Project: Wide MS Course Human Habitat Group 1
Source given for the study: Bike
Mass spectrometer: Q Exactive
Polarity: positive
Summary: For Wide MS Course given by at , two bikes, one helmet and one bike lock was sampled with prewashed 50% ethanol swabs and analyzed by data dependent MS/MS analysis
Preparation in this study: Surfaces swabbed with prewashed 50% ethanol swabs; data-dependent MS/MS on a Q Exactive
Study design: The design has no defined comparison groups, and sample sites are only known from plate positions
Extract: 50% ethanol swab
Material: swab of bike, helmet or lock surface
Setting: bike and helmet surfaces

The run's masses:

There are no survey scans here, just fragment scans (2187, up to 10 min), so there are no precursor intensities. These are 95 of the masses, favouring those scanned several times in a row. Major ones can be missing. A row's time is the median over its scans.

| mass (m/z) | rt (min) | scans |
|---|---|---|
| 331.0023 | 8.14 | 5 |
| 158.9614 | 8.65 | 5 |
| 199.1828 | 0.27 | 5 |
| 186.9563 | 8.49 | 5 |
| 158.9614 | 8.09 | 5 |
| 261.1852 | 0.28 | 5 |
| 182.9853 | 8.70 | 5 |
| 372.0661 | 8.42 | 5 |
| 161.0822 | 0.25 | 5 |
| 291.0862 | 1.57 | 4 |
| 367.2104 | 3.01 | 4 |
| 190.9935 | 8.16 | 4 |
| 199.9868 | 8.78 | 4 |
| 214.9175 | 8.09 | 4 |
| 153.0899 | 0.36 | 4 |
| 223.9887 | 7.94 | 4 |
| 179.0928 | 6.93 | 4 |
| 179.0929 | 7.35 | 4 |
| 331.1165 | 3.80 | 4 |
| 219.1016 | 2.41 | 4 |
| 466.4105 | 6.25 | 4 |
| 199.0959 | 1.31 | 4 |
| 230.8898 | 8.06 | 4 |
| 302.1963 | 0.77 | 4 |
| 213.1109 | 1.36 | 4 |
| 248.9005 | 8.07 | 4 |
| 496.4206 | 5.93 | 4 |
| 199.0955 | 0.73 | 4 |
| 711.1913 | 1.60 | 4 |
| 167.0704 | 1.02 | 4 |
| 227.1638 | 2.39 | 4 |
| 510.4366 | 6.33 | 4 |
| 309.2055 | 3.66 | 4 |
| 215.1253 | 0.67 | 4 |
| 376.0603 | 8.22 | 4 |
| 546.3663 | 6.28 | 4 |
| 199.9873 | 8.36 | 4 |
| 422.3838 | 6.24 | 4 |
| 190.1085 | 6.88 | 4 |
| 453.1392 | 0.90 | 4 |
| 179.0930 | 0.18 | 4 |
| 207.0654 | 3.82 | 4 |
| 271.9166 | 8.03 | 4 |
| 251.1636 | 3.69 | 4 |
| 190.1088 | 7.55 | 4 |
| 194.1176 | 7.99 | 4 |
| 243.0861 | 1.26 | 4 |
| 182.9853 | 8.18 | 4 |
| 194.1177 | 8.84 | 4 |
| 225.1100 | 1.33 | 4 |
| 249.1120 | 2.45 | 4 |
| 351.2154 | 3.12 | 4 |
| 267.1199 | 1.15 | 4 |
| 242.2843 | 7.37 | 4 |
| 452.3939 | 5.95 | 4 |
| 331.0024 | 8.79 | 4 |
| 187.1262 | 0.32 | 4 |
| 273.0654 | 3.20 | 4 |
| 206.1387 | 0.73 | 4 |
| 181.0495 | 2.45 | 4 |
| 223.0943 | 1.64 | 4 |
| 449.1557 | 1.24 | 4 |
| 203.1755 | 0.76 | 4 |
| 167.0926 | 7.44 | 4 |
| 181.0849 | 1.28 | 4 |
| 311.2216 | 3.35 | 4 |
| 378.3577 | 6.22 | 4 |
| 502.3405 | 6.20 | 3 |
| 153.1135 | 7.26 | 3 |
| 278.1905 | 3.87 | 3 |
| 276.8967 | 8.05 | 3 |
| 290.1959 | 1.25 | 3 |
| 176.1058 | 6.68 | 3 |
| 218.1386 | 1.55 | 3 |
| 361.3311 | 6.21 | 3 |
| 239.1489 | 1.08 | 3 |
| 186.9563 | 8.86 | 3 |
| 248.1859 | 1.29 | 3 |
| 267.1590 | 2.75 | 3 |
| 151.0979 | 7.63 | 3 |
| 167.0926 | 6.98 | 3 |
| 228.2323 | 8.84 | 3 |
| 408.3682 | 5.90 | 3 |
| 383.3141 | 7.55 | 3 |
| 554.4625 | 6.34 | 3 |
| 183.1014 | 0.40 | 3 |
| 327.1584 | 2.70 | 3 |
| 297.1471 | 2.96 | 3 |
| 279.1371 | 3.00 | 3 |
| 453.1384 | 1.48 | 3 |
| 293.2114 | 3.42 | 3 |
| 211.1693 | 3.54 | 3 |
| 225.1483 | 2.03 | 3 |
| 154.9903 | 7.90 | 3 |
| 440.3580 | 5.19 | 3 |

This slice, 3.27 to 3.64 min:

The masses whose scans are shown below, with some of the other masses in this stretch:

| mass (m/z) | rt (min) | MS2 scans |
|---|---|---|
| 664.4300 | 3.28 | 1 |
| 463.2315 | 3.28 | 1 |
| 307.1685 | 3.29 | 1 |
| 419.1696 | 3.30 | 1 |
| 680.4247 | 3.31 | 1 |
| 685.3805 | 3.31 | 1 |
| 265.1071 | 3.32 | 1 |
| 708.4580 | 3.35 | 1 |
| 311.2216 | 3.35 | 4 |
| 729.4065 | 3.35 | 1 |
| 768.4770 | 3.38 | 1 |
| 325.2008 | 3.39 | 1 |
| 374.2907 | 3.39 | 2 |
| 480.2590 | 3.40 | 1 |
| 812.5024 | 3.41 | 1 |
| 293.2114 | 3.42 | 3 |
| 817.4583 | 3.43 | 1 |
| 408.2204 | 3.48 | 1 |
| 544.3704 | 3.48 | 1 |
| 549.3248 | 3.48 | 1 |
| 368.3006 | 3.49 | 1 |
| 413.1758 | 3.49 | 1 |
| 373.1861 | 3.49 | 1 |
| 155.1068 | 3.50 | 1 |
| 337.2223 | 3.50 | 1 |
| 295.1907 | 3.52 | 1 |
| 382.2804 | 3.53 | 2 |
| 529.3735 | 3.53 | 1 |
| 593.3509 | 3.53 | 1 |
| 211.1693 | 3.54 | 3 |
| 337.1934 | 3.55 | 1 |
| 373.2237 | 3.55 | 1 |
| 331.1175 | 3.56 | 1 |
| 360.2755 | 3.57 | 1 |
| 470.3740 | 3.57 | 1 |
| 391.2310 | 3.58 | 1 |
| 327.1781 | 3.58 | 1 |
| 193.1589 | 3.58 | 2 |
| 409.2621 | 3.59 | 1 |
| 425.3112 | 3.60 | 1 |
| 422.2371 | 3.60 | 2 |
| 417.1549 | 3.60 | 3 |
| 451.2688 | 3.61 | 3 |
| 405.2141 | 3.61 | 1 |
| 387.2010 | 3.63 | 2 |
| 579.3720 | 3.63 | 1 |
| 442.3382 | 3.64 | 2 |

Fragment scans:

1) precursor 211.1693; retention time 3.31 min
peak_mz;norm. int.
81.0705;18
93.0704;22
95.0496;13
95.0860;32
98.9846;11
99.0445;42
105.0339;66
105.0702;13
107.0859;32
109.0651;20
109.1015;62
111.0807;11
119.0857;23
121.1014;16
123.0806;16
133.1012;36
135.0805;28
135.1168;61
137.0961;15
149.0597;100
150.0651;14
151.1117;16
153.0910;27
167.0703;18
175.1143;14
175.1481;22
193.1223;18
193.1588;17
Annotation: Likely formula C13H22O2 ([M+H]+, ion C13H23O2+). Estimated probability 0.96.
Fragment ions:
  m/z 193.1588 C13H21O+ loss of H2O
  m/z 175.1481 C13H19+ loss of 2 H2O
  m/z 153.0910 C9H13O2+ loss of C4H10
  m/z 151.1117 C10H15O+ loss of C3H8O
  m/z 137.0961 C9H13O+ loss of C4H10O
  m/z 135.1168 C10H15+ loss of C3H8O2
  m/z 133.1012 C10H13+
  m/z 123.0806 C8H11O+ loss of C5H12O
  m/z 121.1014 C9H13+ loss of C4H10O2
  m/z 111.0807 C7H11O+ loss of C6H12O
  m/z 109.1015 C8H13+ loss of C5H10O2
  m/z 109.0651 C7H9O+ loss of C6H14O
  m/z 107.0859 C8H11+ loss of C5H12O2
  m/z 105.0702 C8H9+
  m/z 99.0445 C5H7O2+ loss of C8H16
  m/z 95.0860 C7H11+ loss of C6H12O2
  m/z 95.0496 C6H7O+ loss of C7H16O
  m/z 93.0704 C7H9+ loss of C6H14O2
  m/z 81.0705 C6H9+ loss of C7H14O2

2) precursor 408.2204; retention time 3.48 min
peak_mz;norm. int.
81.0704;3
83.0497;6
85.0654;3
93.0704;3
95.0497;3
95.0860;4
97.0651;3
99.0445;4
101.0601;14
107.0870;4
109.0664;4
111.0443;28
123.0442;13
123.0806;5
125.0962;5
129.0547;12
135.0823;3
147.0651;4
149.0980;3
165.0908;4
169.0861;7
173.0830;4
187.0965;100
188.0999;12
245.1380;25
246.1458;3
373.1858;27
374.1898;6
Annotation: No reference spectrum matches. No formula scored well. By mass alone: 129.0547 C6H9O3+, 123.0806 C8H11O+, 123.0442 C7H7O2+, 111.0443 C6H7O2+, 101.0601 C5H9O2+, 83.0497 C5H7O+.

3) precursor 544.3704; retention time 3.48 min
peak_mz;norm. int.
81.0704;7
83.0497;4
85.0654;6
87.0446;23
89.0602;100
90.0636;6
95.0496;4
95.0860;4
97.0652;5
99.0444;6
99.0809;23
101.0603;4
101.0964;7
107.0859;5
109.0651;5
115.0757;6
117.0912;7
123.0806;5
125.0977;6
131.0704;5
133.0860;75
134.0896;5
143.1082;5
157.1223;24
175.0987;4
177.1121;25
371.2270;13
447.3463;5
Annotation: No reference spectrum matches. No formula scored well. By mass alone: 157.1223 C9H17O2+, 133.0860 C6H13O3+, 117.0912 C6H13O2+, 115.0757 C6H11O2+, 107.0859 C8H11+, 101.0964 C6H13O+, 99.0809 C6H11O+, 99.0444 C5H7O2+, 89.0602 C4H9O2+, 87.0446 C4H7O2+, 85.0654 C5H9O+, 81.0704 C6H9+. Possible markers: 133.0860 (polyethylene glycol unit), 89.0602 (polyethylene glycol unit).

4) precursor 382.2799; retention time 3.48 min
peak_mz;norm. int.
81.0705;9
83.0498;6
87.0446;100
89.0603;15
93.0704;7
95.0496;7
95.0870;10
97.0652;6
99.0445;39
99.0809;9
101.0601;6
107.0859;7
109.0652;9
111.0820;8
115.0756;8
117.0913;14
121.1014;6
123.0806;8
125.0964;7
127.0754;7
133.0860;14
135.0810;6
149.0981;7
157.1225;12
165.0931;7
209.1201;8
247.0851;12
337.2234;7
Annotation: Likely formula C18H36O7 ([M+NH4]+, ion C18H40NO7+). A better scan would help confirm this. Estimated probability 0.73.
Fragment ions:
  m/z 337.2234 C16H33O7+ loss of C2H7N
  m/z 157.1225 C9H17O2+
  m/z 135.0810 C9H11O+
  m/z 133.0860 C6H13O3+
  m/z 127.0754 C7H11O2+
  m/z 125.0964 C8H13O+
  m/z 123.0806 C8H11O+
  m/z 121.1014 C9H13+
  m/z 117.0913 C6H13O2+
  m/z 115.0756 C6H11O2+
  m/z 109.0652 C7H9O+
  m/z 107.0859 C8H11+
  m/z 101.0601 C5H9O2+
  m/z 99.0809 C6H11O+
  m/z 99.0445 C5H7O2+
  m/z 97.0652 C6H9O+
  m/z 95.0496 C6H7O+
  m/z 93.0704 C7H9+
  m/z 89.0603 C4H9O2+
  m/z 87.0446 C4H7O2+
  m/z 83.0498 C5H7O+
  m/z 81.0705 C6H9+

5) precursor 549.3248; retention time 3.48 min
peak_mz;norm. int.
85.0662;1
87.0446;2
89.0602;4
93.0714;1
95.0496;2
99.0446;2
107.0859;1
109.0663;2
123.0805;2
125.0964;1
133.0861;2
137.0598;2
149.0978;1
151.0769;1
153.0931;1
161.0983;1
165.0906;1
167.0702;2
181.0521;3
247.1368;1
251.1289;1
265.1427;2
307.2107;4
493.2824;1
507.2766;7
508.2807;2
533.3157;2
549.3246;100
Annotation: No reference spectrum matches. No formula scored well. By mass alone: 133.0861 C6H13O3+, 125.0964 C8H13O+, 123.0805 C8H11O+, 107.0859 C8H11+, 99.0446 C5H7O2+, 95.0496 C6H7O+, 89.0602 C4H9O2+, 87.0446 C4H7O2+. Possible markers: 133.0861 (polyethylene glycol unit), 89.0602 (polyethylene glycol unit).

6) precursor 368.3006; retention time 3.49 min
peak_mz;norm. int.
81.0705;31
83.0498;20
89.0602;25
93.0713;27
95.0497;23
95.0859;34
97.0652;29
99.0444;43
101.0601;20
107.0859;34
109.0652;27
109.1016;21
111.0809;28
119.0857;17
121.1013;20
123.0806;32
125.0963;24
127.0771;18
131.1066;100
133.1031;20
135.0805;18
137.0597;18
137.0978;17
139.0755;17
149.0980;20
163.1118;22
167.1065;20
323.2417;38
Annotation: Likely formula C18H38O6 ([M+NH4]+, ion C18H42NO6+). Estimated probability 0.78.
Fragment ions:
  m/z 167.1065 C10H15O2+
  m/z 163.1118 C11H15O+
  m/z 139.0755 C8H11O2+
  m/z 137.0597 C8H9O2+
  m/z 135.0805 C9H11O+
  m/z 131.1066 C7H15O2+
  m/z 125.0963 C8H13O+
  m/z 123.0806 C8H11O+
  m/z 121.1013 C9H13+
  m/z 119.0857 C9H11+
  m/z 111.0809 C7H11O+
  m/z 109.1016 C8H13+
  m/z 109.0652 C7H9O+
  m/z 107.0859 C8H11+
  m/z 101.0601 C5H9O2+
  m/z 99.0444 C5H7O2+
  m/z 97.0652 C6H9O+
  m/z 95.0859 C7H11+
  m/z 95.0497 C6H7O+
  m/z 89.0602 C4H9O2+
  m/z 83.0498 C5H7O+
  m/z 81.0705 C6H9+

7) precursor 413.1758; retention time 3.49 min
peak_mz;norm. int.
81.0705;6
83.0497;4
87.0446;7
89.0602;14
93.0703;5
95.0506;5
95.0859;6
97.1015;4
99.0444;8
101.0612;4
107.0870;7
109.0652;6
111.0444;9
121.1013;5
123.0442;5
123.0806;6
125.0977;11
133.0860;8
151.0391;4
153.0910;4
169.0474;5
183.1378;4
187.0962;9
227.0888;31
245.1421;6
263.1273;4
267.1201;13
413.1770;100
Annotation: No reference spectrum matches. No formula scored well. By mass alone: 133.0860 C6H13O3+, 123.0806 C8H11O+, 123.0442 C7H7O2+, 121.1013 C9H13+, 111.0444 C6H7O2+, 109.0652 C7H9O+, 99.0444 C5H7O2+, 97.1015 C7H13+, 95.0859 C7H11+, 93.0703 C7H9+, 89.0602 C4H9O2+, 87.0446 C4H7O2+, 83.0497 C5H7O+, 81.0705 C6H9+. Possible markers: 133.0860 (polyethylene glycol unit), 89.0602 (polyethylene glycol unit).

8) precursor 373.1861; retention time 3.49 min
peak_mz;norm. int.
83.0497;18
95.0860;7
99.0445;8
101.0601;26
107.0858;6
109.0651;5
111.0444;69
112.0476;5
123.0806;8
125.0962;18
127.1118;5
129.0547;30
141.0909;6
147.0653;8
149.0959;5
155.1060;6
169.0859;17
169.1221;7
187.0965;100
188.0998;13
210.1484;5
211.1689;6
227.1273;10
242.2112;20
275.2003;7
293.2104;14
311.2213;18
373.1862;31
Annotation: Ion formula C18H29O8+; adduct and structure open. Estimated probability 0.96.
Fragment ions:
  m/z 373.1862 C18H29O8+ (precursor)
  m/z 227.1273 C12H19O4+ loss of C6H10O4
  m/z 211.1689 C13H23O2+ loss of C5H6O6
  m/z 187.0965 C9H15O4+ loss of C9H14O4
  m/z 169.1221 C10H17O2+
  m/z 169.0859 C9H13O3+
  m/z 155.1060 C9H15O2+
  m/z 149.0959 C10H13O+
  m/z 147.0653 C6H11O4+
  m/z 141.0909 C8H13O2+
  m/z 129.0547 C6H9O3+
  m/z 127.1118 C8H15O+
  m/z 125.0962 C8H13O+
  m/z 123.0806 C8H11O+
  m/z 111.0444 C6H7O2+
  m/z 109.0651 C7H9O+
  m/z 107.0858 C8H11+
  m/z 101.0601 C5H9O2+
  m/z 99.0445 C5H7O2+
  m/z 95.0860 C7H11+
  m/z 83.0497 C5H7O+

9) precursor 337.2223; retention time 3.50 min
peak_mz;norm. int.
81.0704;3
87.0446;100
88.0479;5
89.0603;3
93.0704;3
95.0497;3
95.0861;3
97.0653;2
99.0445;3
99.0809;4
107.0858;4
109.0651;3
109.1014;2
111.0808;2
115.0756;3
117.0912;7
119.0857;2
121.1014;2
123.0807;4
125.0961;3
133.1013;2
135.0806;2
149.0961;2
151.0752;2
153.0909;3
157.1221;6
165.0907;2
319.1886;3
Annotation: Likely formula C16H32O7 ([M+H]+, ion C16H33O7+). Estimated probability 0.86.
Fragment ions:
  m/z 157.1221 C9H17O2+ loss of C7H16O5
  m/z 117.0912 C6H13O2+
  m/z 99.0809 C6H11O+
  m/z 87.0446 C4H7O2+

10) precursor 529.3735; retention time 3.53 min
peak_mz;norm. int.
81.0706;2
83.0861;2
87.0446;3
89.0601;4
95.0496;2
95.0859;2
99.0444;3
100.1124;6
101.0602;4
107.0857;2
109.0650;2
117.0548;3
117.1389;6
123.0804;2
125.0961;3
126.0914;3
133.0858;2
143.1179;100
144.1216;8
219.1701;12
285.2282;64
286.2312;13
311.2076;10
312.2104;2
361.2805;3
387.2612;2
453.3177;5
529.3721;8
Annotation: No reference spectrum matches. No formula scored well. By mass alone: 143.1179 C7H15N2O+, 117.1389 C6H17N2+, 100.1124 C6H14N+.

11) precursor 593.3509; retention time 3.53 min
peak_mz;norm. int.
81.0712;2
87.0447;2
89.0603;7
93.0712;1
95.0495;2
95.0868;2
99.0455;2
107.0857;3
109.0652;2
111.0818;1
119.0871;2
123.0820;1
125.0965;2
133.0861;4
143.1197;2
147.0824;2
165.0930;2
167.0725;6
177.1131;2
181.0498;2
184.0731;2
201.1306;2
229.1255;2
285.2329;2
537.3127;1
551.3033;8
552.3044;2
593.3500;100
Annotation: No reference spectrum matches. No formula scored well. Mass differences fit C3H6 to 551.3033. By mass alone: 133.0861 C6H13O3+, 125.0965 C8H13O+, 109.0652 C7H9O+, 107.0857 C8H11+, 95.0495 C6H7O+, 89.0603 C4H9O2+, 87.0447 C4H7O2+. Possible markers: 133.0861 (polyethylene glycol unit), 89.0603 (polyethylene glycol unit).

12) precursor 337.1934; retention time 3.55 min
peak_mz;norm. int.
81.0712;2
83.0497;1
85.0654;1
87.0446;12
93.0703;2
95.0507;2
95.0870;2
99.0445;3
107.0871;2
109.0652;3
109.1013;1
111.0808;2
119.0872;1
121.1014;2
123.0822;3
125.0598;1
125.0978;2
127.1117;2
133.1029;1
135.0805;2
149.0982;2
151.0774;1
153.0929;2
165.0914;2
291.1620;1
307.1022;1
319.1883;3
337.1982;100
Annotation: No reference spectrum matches. No formula scored well. By mass alone: 165.0914 C10H13O2+, 135.0805 C9H11O+, 127.1117 C8H15O+, 125.0598 C7H9O2+, 121.1014 C9H13+, 111.0808 C7H11O+, 109.1013 C8H13+, 109.0652 C7H9O+, 99.0445 C5H7O2+, 93.0703 C7H9+, 87.0446 C4H7O2+, 85.0654 C5H9O+, 83.0497 C5H7O+.

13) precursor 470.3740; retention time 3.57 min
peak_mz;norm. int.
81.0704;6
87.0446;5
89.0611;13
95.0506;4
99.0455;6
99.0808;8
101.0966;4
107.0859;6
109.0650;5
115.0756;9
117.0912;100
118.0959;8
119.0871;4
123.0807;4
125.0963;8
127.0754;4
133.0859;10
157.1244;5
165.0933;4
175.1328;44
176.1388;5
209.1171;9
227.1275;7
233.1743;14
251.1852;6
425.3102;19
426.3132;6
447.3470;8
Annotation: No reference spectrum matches. No formula scored well. By mass alone: 133.0859 C6H13O3+, 125.0963 C8H13O+, 117.0912 C6H13O2+, 115.0756 C6H11O2+, 109.0650 C7H9O+, 107.0859 C8H11+, 99.0808 C6H11O+, 87.0446 C4H7O2+, 81.0704 C6H9+.

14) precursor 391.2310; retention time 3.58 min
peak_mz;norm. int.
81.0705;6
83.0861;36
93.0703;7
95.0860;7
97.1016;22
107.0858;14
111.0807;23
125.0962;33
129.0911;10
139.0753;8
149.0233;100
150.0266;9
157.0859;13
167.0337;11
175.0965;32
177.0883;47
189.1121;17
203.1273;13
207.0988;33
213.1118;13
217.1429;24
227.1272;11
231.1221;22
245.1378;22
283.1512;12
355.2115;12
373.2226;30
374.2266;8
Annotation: Likely Hexa(methoxymethyl)melamine, COCN(COC)c1nc(N(COC)COC)nc(N(COC)COC)n1 (C15H30N6O6, [M+H]+). A better scan would help confirm this. Estimated probability 0.72.
Structure candidates for C15H30N6O6 [M+H]+, most likely first:
  Hexa(methoxymethyl)melamine, COCN(COC)c1nc(N(COC)COC)nc(N(COC)COC)n1, p=72%
  none of these, p=28%
Fragment ions:
  m/z 231.1221 C11H19O5+ loss of C4H12N6O
  m/z 217.1429 C11H21O4+ loss of C4H10N6O2
  m/z 213.1118 C11H17O4+ loss of C4H14N6O2
  m/z 207.0988 C8H11N6O+
  m/z 203.1273 C10H19O4+ loss of C5H12N6O2
  m/z 189.1121 C9H17O4+
  m/z 177.0883 C7H9N6+
  m/z 175.0965 C8H15O4+
  m/z 167.0337 C8H7O4+
  m/z 157.0859 C8H13O3+
  m/z 149.0233 C8H5O3+
  m/z 139.0753 C8H11O2+
  m/z 129.0911 C7H13O2+
  m/z 125.0962 C8H13O+
  m/z 111.0807 C7H11O+
  m/z 107.0858 C8H11+
  m/z 97.1016 C7H13+
  m/z 95.0860 C7H11+
  m/z 93.0703 C7H9+
  m/z 83.0861 C6H11+
  m/z 81.0705 C6H9+

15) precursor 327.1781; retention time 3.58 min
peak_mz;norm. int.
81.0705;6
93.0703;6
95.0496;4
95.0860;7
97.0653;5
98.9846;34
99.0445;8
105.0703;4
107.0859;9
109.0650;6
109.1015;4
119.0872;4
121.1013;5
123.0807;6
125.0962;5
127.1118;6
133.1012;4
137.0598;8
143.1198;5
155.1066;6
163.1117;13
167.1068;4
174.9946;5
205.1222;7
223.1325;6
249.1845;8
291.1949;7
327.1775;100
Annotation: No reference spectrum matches. No formula scored well. By mass alone: 163.1117 C11H15O+, 155.1066 C9H15O2+, 133.1012 C10H13+, 127.1118 C8H15O+, 125.0962 C8H13O+, 123.0807 C8H11O+, 121.1013 C9H13+, 109.1015 C8H13+, 109.0650 C7H9O+, 107.0859 C8H11+, 105.0703 C8H9+, 99.0445 C5H7O2+, 97.0653 C6H9O+, 95.0860 C7H11+, 95.0496 C6H7O+, 93.0703 C7H9+, 81.0705 C6H9+.

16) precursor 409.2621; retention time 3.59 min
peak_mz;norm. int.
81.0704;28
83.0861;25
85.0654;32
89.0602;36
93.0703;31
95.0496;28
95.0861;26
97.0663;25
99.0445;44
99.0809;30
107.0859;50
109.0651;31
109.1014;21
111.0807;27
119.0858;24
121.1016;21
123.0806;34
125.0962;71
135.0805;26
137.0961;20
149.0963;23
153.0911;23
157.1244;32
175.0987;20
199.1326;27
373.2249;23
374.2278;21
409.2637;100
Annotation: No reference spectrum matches. Ranked ion formulas (unconfirmed): C20H41O6S+ 0.62. The first would be C20H40O6S as [M+H]+. If C20H41O6S+: assigned ions: 199.1326 C11H19O3+, 153.0911 C9H13O2+, 149.0963 C10H13O+, 137.0961 C9H13O+, 135.0805 C9H11O+, 125.0962 C8H13O+, 123.0806 C8H11O+, 121.1016 C9H13+, 119.0858 C9H11+, 111.0807 C7H11O+, 109.1014 C8H13+, 109.0651 C7H9O+, 107.0859 C8H11+, 99.0809 C6H11O+, 99.0445 C5H7O2+, 95.0861 C7H11+, 95.0496 C6H7O+, 93.0703 C7H9+, 89.0602 C4H9O2+, 85.0654 C5H9O+, 83.0861 C6H11+, 81.0704 C6H9+.

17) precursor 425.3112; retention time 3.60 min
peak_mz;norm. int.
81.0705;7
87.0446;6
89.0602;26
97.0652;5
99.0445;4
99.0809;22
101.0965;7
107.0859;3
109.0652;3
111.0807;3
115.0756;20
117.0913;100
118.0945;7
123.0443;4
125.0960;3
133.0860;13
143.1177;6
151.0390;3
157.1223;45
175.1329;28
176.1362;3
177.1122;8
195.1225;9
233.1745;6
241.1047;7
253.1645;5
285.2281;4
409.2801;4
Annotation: [M+H]+ of C21H44O8; probably PPG (7), CC(O)COC(C)COC(C)COC(C)COC(C)COC(C)COC(C)CO or a near isomer. Estimated probability 0.74.
Structure candidates for C21H44O8 [M+H]+, most likely first:
  PPG (7), CC(O)COC(C)COC(C)COC(C)COC(C)COC(C)COC(C)CO, p=32%
  OCCCOCCCOCCCOCCCOCCCOCCCOCCCO, p=5%
  CC(O)COCC(C)OCC(C)OCC(C)OCC(C)OCC(C)OCC(C)O, p=4%
  none of these, p=59%
Fragment ions:
  m/z 409.2801 C20H41O8+ loss of CH4
  m/z 253.1645 C11H25O6+ loss of C10H20O2
  m/z 233.1745 C12H25O4+ loss of C9H20O4
  m/z 195.1225 C8H19O5+
  m/z 177.1122 C8H17O4+
  m/z 175.1329 C9H19O3+
  m/z 157.1223 C9H17O2+
  m/z 133.0860 C6H13O3+
  m/z 117.0913 C6H13O2+
  m/z 115.0756 C6H11O2+
  m/z 101.0965 C6H13O+
  m/z 99.0809 C6H11O+
  m/z 97.0652 C6H9O+
  m/z 89.0602 C4H9O2+
  m/z 87.0446 C4H7O2+
  m/z 81.0705 C6H9+

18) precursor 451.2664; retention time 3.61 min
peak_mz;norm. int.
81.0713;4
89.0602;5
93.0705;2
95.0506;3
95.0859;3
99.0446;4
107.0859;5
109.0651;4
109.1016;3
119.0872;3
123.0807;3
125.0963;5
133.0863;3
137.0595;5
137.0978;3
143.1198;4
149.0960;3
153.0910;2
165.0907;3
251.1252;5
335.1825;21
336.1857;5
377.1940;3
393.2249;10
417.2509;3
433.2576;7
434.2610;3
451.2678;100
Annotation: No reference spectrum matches. Ranked ion formulas (unconfirmed): C23H40NaO7+ 0.43. Mass differences fit H2O to 433.2576. By mass alone: 149.0960 C10H13O+, 133.0863 C6H13O3+, 125.0963 C8H13O+, 123.0807 C8H11O+, 109.1016 C8H13+, 109.0651 C7H9O+, 107.0859 C8H11+, 99.0446 C5H7O2+, 95.0859 C7H11+, 93.0705 C7H9+, 89.0602 C4H9O2+. Possible markers: 89.0602 (polyethylene glycol unit).

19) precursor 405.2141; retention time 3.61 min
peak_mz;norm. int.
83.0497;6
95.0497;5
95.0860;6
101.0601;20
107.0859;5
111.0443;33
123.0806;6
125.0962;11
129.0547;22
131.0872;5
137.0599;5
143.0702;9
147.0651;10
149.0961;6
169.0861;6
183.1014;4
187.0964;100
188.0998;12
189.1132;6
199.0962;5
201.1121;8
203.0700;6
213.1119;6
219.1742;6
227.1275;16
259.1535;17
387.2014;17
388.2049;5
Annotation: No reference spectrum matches. Ranked ion formulas (unconfirmed): C18H34N2O6P+ 0.16. By mass alone: 149.0961 C10H13O+, 143.0702 C7H11O3+, 129.0547 C6H9O3+, 125.0962 C8H13O+, 123.0806 C8H11O+, 111.0443 C6H7O2+, 107.0859 C8H11+, 101.0601 C5H9O2+, 95.0860 C7H11+, 83.0497 C5H7O+.

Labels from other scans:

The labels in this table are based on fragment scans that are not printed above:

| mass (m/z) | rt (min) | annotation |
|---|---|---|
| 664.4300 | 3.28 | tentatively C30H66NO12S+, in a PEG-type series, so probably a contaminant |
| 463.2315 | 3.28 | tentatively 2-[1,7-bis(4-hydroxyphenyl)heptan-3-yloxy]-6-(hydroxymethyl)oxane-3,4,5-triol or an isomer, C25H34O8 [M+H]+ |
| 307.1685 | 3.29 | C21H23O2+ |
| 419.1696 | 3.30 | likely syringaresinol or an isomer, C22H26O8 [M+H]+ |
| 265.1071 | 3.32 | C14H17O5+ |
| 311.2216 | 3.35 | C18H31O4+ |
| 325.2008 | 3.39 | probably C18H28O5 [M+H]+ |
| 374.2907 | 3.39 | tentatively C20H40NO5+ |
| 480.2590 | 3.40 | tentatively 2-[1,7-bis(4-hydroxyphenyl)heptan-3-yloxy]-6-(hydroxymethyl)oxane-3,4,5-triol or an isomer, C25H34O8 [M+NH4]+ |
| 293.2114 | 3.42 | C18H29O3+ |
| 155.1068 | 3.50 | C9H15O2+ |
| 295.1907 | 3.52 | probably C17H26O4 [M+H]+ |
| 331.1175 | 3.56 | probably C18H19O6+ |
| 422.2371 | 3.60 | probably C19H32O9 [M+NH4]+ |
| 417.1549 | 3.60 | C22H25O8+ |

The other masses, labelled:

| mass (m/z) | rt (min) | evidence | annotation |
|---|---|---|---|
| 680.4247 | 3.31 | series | likely an ethoxylated polymer, in a series with steps of C2H4O |
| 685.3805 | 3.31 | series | likely an ethoxylated polymer, in a series with steps of C2H4O |
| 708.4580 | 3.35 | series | likely an ethoxylated polymer, in a series with steps of C2H4O |
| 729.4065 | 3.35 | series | likely an ethoxylated polymer, in a series with steps of C2H4O |
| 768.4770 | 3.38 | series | likely an ethoxylated polymer, in a series with steps of C2H4O |
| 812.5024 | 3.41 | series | likely an ethoxylated polymer, in a series with steps of C2H4O |
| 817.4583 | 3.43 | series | likely an ethoxylated polymer, in a series with steps of C2H4O |
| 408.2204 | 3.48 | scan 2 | unassigned |
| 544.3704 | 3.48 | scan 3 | unassigned |
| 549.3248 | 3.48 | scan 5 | unassigned |
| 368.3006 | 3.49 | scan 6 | probably C18H38O6 [M+NH4]+ |
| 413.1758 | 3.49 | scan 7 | unassigned |
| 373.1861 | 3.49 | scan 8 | C18H29O8+ |
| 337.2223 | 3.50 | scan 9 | probably C16H32O7 [M+H]+ |
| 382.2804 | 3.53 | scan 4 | probably C18H36O7 [M+NH4]+ |
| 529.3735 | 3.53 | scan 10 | unassigned |
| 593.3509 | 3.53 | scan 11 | unassigned |
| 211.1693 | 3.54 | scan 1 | probably C13H22O2 [M+H]+ |
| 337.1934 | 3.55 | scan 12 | unassigned |
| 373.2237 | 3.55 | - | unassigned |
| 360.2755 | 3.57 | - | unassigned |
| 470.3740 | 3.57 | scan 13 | unassigned |
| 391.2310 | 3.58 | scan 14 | likely Hexa(methoxymethyl)melamine, C15H30N6O6 [M+H]+, usually a lab contaminant |
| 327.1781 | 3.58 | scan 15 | unassigned |
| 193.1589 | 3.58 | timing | probably [M+H-H2O]+ of the molecule that gives 211.1693 (C13H22O2) |
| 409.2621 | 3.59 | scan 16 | unassigned |
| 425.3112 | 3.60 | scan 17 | likely PPG (7) or an isomer, C21H44O8 [M+H]+, usually a lab contaminant |
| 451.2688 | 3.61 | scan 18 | unassigned |
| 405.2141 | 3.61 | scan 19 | unassigned |
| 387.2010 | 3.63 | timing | probably [M+H-H2O]+ of the molecule that gives 422.2371 (C19H32O9) |
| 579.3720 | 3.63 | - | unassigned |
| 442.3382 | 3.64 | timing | probably [M+NH4]+ of the molecule that gives 425.3112 (likely PPG (7) or an isomer), usually a lab contaminant |

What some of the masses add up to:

- At 3.54 min, 2 masses probably come from one molecule, C13H22O2: 211.1693 [M+H]+ and 193.1589 [M+H-H2O]+.
- At 3.60 min, 2 masses probably come from one molecule, likely PPG (7) or an isomer (C21H44O8), usually a lab contaminant: 425.3112 [M+H]+ and 442.3382 [M+NH4]+.
- At 3.60 min, 2 masses probably come from one molecule, C19H32O9: 422.2371 [M+NH4]+ and 387.2010 [M+H-H2O]+.